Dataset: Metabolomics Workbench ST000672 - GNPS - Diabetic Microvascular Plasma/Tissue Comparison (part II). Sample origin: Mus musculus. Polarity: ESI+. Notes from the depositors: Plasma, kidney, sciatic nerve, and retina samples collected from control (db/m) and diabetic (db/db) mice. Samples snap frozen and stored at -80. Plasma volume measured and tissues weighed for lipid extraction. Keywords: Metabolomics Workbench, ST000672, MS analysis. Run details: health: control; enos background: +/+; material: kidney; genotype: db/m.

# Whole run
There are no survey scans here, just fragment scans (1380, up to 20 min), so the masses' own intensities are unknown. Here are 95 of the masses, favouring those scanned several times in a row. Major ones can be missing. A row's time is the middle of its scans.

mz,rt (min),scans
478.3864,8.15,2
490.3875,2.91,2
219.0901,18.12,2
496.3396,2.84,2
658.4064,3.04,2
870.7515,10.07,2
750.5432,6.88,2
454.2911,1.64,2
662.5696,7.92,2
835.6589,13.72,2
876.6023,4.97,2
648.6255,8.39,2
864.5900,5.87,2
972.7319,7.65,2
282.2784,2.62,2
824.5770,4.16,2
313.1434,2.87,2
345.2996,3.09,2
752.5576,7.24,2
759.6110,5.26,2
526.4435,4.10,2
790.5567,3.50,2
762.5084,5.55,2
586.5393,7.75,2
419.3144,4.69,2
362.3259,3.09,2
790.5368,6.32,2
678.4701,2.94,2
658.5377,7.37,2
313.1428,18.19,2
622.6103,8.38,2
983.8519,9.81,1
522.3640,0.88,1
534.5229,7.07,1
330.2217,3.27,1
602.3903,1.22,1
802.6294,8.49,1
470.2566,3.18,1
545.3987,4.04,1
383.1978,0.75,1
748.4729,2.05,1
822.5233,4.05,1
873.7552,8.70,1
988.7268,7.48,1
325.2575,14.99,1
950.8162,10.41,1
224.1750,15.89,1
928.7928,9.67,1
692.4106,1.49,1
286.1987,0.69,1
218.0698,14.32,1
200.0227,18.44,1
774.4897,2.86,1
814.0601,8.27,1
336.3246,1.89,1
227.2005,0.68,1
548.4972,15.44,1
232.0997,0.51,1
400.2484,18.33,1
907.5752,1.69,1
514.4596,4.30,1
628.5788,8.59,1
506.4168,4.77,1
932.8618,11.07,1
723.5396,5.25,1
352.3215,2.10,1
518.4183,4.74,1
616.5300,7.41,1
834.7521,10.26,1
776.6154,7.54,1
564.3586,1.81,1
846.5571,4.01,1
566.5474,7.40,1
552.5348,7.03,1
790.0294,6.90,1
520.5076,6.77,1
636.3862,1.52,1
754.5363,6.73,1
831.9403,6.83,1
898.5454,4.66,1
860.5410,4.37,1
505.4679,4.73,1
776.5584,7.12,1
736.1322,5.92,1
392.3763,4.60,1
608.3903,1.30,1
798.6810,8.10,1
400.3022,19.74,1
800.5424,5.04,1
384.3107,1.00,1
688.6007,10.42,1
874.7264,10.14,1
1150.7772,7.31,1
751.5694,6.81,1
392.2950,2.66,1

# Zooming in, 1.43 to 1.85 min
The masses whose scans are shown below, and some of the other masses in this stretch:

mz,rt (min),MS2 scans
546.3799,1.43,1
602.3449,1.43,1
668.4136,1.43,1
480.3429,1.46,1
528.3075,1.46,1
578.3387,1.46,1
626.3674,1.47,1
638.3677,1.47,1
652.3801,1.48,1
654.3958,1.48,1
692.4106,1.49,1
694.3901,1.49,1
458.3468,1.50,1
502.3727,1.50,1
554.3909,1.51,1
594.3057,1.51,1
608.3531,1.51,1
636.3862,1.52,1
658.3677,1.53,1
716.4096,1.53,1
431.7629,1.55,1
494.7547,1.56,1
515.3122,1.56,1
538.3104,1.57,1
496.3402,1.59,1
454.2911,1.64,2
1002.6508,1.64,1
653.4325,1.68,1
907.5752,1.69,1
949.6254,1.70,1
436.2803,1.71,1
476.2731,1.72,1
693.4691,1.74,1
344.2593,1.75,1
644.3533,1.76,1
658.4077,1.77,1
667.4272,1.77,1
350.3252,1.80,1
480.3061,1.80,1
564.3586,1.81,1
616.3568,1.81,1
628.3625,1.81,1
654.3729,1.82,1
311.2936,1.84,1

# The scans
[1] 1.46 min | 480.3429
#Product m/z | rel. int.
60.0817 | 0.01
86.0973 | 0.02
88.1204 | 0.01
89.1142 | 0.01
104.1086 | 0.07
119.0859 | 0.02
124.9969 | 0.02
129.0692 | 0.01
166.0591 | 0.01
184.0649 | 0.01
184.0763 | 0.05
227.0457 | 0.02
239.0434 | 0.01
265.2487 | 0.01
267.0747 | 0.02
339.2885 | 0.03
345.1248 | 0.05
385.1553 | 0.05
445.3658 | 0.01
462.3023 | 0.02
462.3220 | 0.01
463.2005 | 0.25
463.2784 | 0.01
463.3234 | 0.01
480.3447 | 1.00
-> Tentative composition C24H51NO6P+.

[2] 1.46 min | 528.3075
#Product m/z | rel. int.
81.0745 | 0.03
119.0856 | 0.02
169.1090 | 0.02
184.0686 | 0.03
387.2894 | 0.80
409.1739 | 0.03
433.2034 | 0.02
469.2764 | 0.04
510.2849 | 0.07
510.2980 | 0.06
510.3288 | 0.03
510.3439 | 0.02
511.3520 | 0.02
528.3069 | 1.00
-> Lipid: LPE 22:5 (C27H46NO7P, [M+H]+). Double-bond position and branching are not determined.
Peak formulas, by exact mass:
m/z 528.3069 C27H47NO7P+ precursor
m/z 510.2980 C27H45NO6P+ (H2O lost)
m/z 387.2894 C25H39O3+

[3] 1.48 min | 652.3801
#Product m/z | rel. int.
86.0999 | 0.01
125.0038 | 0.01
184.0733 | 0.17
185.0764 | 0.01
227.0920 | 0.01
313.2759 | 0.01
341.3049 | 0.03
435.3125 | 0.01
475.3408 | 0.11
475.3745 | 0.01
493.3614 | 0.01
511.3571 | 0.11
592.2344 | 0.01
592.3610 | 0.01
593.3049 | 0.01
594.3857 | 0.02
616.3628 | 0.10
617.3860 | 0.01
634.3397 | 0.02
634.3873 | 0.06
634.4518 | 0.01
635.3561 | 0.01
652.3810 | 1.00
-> Tentative composition C31H59NO11P+. This spectrum alone may not be enough to confirm it. Confidence 0.51.
Peak formulas, by exact mass:
m/z 652.3810 C31H59NO11P+ precursor
m/z 635.3561 C31H56O11P+ (NH3 lost)
m/z 616.3628 C31H55NO9P+ (2 H2O lost)
m/z 511.3571 C29H52O5P+
m/z 475.3408 C29H47O5+
m/z 341.3049 C21H41O3+

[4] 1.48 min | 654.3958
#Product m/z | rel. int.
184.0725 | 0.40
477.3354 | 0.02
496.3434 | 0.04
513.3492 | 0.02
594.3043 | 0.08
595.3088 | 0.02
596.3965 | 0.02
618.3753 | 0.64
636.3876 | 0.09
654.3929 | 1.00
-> Mass differences fit H2O to 636.3876, 2 H2O to 618.3753. Formula candidates: C31H61NO11P+ 0.60; C36H57NNaO8+ 0.32. The first would be C31H60NO11P as [M+H]+. Under C31H61NO11P+: fragments: 636.3876 C31H59NO10P+, 618.3753 C31H57NO9P+, 496.3434 C24H51NO7P+.

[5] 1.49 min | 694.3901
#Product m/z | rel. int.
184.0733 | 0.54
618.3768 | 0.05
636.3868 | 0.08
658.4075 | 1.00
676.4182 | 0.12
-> Tentative composition C33H61NO12P+.

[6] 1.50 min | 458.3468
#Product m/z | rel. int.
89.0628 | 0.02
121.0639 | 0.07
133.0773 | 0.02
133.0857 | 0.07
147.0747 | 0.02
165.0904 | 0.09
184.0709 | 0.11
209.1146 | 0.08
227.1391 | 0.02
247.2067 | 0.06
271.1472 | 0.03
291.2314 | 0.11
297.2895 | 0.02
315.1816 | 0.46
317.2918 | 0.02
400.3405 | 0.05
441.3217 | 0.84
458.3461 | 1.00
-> C25H48NO6+; most likely C25H44O6 as [M+NH4]+. No structure assigned. Confidence 0.97. Class: Benzene and substituted derivatives.
Possible structures for C25H44O6 [M+NH4]+ (probability):
CCCCCCC(C)(C)c1ccc(OCCOCCOCCOCCOCCO)cc1 (50%)
CCCCCCCCCc1ccc(OCCOCCOCCOCCOCCO)cc1 (6%)
CCC(C)CCC(CC)c1ccc(OCCOCCOCCOCCOCCO)cc1 (4%)
CCCCCC(C)(CC)c1ccc(OCCOCCOCCOCCOCCO)cc1 (4%)
not listed (36%)
Peak formulas, by exact mass:
m/z 458.3461 C25H48NO6+ precursor
m/z 441.3217 C25H45O6+ (NH3 lost)
m/z 400.3405 C23H46NO4+ (C2H2O2 lost)
m/z 315.1816 C16H27O6+
m/z 247.2067 C17H27O+
m/z 165.0904 C10H13O2+

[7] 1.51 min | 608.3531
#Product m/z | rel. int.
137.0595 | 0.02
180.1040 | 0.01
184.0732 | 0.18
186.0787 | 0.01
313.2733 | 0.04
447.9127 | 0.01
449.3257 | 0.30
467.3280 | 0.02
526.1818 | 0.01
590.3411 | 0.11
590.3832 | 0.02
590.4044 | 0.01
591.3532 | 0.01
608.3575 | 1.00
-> Formula candidates: C31H50N3O9+ 0.32.

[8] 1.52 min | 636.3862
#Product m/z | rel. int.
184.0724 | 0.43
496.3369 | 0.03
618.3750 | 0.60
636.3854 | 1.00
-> Tentative composition C31H59NO10P+.
Peak formulas, by exact mass:
m/z 636.3854 C31H59NO10P+ precursor
m/z 618.3750 C31H57NO9P+ (H2O lost)

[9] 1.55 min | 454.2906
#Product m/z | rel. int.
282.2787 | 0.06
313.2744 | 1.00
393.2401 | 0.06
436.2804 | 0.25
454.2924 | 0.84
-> Fragments are those of a lysophosphatidylethanolamine. Mass fits LPE 16:0, C21H44NO7P, as [M+H]+.
Peak formulas, by exact mass:
m/z 454.2924 C21H45NO7P+ precursor
m/z 436.2804 C21H43NO6P+ (H2O lost)
m/z 393.2401 C19H38O6P+ (C2H7NO lost)
m/z 313.2744 C19H37O3+
m/z 282.2787 C18H36NO+

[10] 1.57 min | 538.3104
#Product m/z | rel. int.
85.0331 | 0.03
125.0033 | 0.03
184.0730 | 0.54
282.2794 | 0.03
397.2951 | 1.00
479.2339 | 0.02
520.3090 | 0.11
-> Ion formula C25H49NO9P+; adduct and structure open. Confidence 0.92. Class: Glycerophospholipids.
Peak formulas, by exact mass:
m/z 397.2951 C23H41O5+

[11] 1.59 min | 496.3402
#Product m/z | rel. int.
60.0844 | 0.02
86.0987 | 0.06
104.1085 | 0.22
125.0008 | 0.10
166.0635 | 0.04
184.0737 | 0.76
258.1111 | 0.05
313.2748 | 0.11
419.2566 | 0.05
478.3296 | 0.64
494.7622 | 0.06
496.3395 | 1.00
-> Level 3: LPC 16:0 | C24H50NO7P | [M+H]+.
Peak formulas, by exact mass:
m/z 496.3395 C24H51NO7P+ precursor
m/z 478.3296 C24H49NO6P+ (H2O lost)
m/z 419.2566 C21H40O6P+
m/z 313.2748 C19H37O3+
m/z 258.1111 C8H21NO6P+
m/z 166.0635 C5H13NO3P+
m/z 125.0008 C2H6O4P+

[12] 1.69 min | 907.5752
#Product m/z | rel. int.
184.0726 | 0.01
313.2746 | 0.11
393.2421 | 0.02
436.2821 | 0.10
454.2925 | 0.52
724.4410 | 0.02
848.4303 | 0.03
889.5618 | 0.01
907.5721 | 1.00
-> Comes out with scan 9, and together they fit one molecule, C21H44NO7P, as [M+H]+ there and [2M+H]+ here. Tentative: LPE 16:0 (C21H44NO7P, [2M+H]+). Belongs to lysophosphatidylethanolamine.
Peak formulas, by exact mass:
m/z 907.5721 C42H89N2O14P2+ precursor
m/z 454.2925 C21H45NO7P+
m/z 436.2821 C21H43NO6P+
m/z 313.2746 C19H37O3+

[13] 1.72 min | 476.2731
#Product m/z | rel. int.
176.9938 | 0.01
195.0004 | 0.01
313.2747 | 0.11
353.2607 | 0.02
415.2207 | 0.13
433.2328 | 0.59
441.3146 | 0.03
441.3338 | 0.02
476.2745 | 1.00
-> [M+Na]+ of LPE 16:0, C21H44NO7P; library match, given at the level the spectrum supports. (lysophosphatidylethanolamine).
Peak formulas, by exact mass:
m/z 476.2745 C21H44NNaO7P+ precursor
m/z 433.2328 C19H39NaO7P+ (C2H5N lost)
m/z 415.2207 C19H37NaO6P+ (C2H7NO lost)
m/z 313.2747 C19H37O3+

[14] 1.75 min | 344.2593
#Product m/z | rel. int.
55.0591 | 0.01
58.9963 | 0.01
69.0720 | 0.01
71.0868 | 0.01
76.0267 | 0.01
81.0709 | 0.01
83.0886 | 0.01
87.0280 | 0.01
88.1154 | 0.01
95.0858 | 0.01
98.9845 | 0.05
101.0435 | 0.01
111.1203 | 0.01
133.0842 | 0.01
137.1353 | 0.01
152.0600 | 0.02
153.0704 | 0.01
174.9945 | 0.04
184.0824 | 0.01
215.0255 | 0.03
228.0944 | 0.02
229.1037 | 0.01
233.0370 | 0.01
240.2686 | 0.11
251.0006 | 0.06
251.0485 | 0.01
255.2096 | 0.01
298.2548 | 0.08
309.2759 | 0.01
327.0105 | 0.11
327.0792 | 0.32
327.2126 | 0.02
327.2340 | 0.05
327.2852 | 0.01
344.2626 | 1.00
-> Mass differences fit NH3 to 327.2340, CH2O2 to 298.2548.

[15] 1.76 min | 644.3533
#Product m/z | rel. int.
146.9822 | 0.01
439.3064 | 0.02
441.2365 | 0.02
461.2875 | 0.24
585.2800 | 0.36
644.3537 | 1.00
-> A weak lead: PC 22:2;O2, C30H56NO10P, [M+Na]+. Confidence 0.92.
Peak formulas, by exact mass:
m/z 644.3537 C30H56NNaO10P+ precursor
m/z 585.2800 C27H47NaO10P+ (C3H9N lost)

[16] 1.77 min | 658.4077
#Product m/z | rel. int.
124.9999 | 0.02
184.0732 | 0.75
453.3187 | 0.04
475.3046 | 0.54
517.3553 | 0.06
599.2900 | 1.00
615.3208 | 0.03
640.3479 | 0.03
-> Tentative composition C34H61NO9P+. Confidence 0.85. Class: Glycerophospholipids.
Peak formulas, by exact mass:
m/z 517.3553 C31H49O6+

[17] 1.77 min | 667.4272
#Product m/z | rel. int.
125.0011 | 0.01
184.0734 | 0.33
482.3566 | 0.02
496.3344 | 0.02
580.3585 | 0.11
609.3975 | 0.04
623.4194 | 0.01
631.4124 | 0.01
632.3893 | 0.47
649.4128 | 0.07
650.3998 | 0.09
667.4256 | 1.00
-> Formula candidates: C37H60N2NaO7+ 0.76. The first would be C37H60N2O7 as [M+Na]+. Under C37H60N2NaO7+: assigned product ions: 650.3998 C37H57NNaO7+, 580.3585 C33H51NNaO6+.

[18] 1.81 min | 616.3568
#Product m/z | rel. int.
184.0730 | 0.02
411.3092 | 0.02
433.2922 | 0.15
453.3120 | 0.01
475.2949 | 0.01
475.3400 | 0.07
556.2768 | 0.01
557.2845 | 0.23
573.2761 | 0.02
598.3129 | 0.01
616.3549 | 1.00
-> Ion formula C29H56NNaO9P+; adduct and structure open. Confidence 0.91. Class: Glycerophospholipids.
Peak formulas, by exact mass:
m/z 616.3549 C29H56NNaO9P+ precursor
m/z 557.2845 C26H47NaO9P+ (C3H9N lost)
m/z 475.3400 C27H48NaO5+
m/z 433.2922 C24H42NaO5+

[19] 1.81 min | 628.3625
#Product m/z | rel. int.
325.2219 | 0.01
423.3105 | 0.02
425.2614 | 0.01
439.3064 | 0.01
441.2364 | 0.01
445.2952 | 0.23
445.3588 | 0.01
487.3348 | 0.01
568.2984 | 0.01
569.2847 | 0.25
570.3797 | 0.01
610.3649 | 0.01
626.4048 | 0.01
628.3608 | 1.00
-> Formula candidates: C32H55NO9P+ 0.09.

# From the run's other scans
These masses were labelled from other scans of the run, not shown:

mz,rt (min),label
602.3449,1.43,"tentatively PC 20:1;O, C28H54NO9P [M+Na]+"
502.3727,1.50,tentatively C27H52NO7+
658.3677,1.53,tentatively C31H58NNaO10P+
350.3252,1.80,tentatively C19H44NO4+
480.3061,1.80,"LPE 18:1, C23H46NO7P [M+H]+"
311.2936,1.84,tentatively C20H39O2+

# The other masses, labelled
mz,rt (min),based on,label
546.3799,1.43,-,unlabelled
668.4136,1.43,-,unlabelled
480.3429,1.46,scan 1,tentatively C24H51NO6P+
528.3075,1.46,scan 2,"LPE 22:5, C27H46NO7P [M+H]+"
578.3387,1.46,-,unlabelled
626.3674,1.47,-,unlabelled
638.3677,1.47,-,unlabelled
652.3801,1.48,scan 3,tentatively C31H59NO11P+
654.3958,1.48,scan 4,unlabelled
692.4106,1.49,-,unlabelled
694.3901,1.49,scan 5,tentatively C33H61NO12P+
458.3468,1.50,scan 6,probably C25H44O6 [M+NH4]+
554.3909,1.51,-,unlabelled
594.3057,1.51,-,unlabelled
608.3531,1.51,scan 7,unlabelled
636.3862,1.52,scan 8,tentatively C31H59NO10P+
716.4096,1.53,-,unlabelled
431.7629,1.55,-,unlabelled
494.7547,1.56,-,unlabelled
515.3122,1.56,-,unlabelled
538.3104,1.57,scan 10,C25H49NO9P+
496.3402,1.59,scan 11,"LPC 16:0, C24H50NO7P [M+H]+"
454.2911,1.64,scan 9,"LPE 16:0, C21H44NO7P [M+H]+"
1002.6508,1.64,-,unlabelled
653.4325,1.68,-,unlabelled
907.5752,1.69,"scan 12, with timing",probably [2M+H]+ of the molecule that gives 454.2911 (LPE 16:0)
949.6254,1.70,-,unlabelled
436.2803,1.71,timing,probably [M+H-H2O]+ of the molecule that gives 454.2911 (LPE 16:0)
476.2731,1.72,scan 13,"putatively LPE 16:0, C21H44NO7P [M+Na]+"
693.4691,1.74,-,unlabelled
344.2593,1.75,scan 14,unlabelled
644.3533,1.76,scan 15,"tentatively PC 22:2;O2, C30H56NO10P [M+Na]+"
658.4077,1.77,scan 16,tentatively C34H61NO9P+
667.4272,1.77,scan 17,unlabelled
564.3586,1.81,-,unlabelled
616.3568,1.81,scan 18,C29H56NNaO9P+
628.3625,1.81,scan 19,unlabelled
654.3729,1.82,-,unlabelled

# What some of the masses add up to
- At 1.64 min, 3 masses probably come from one molecule, LPE 16:0 (C21H44NO7P): 454.2911 [M+H]+, 436.2803 [M+H-H2O]+ and 907.5752 [2M+H]+.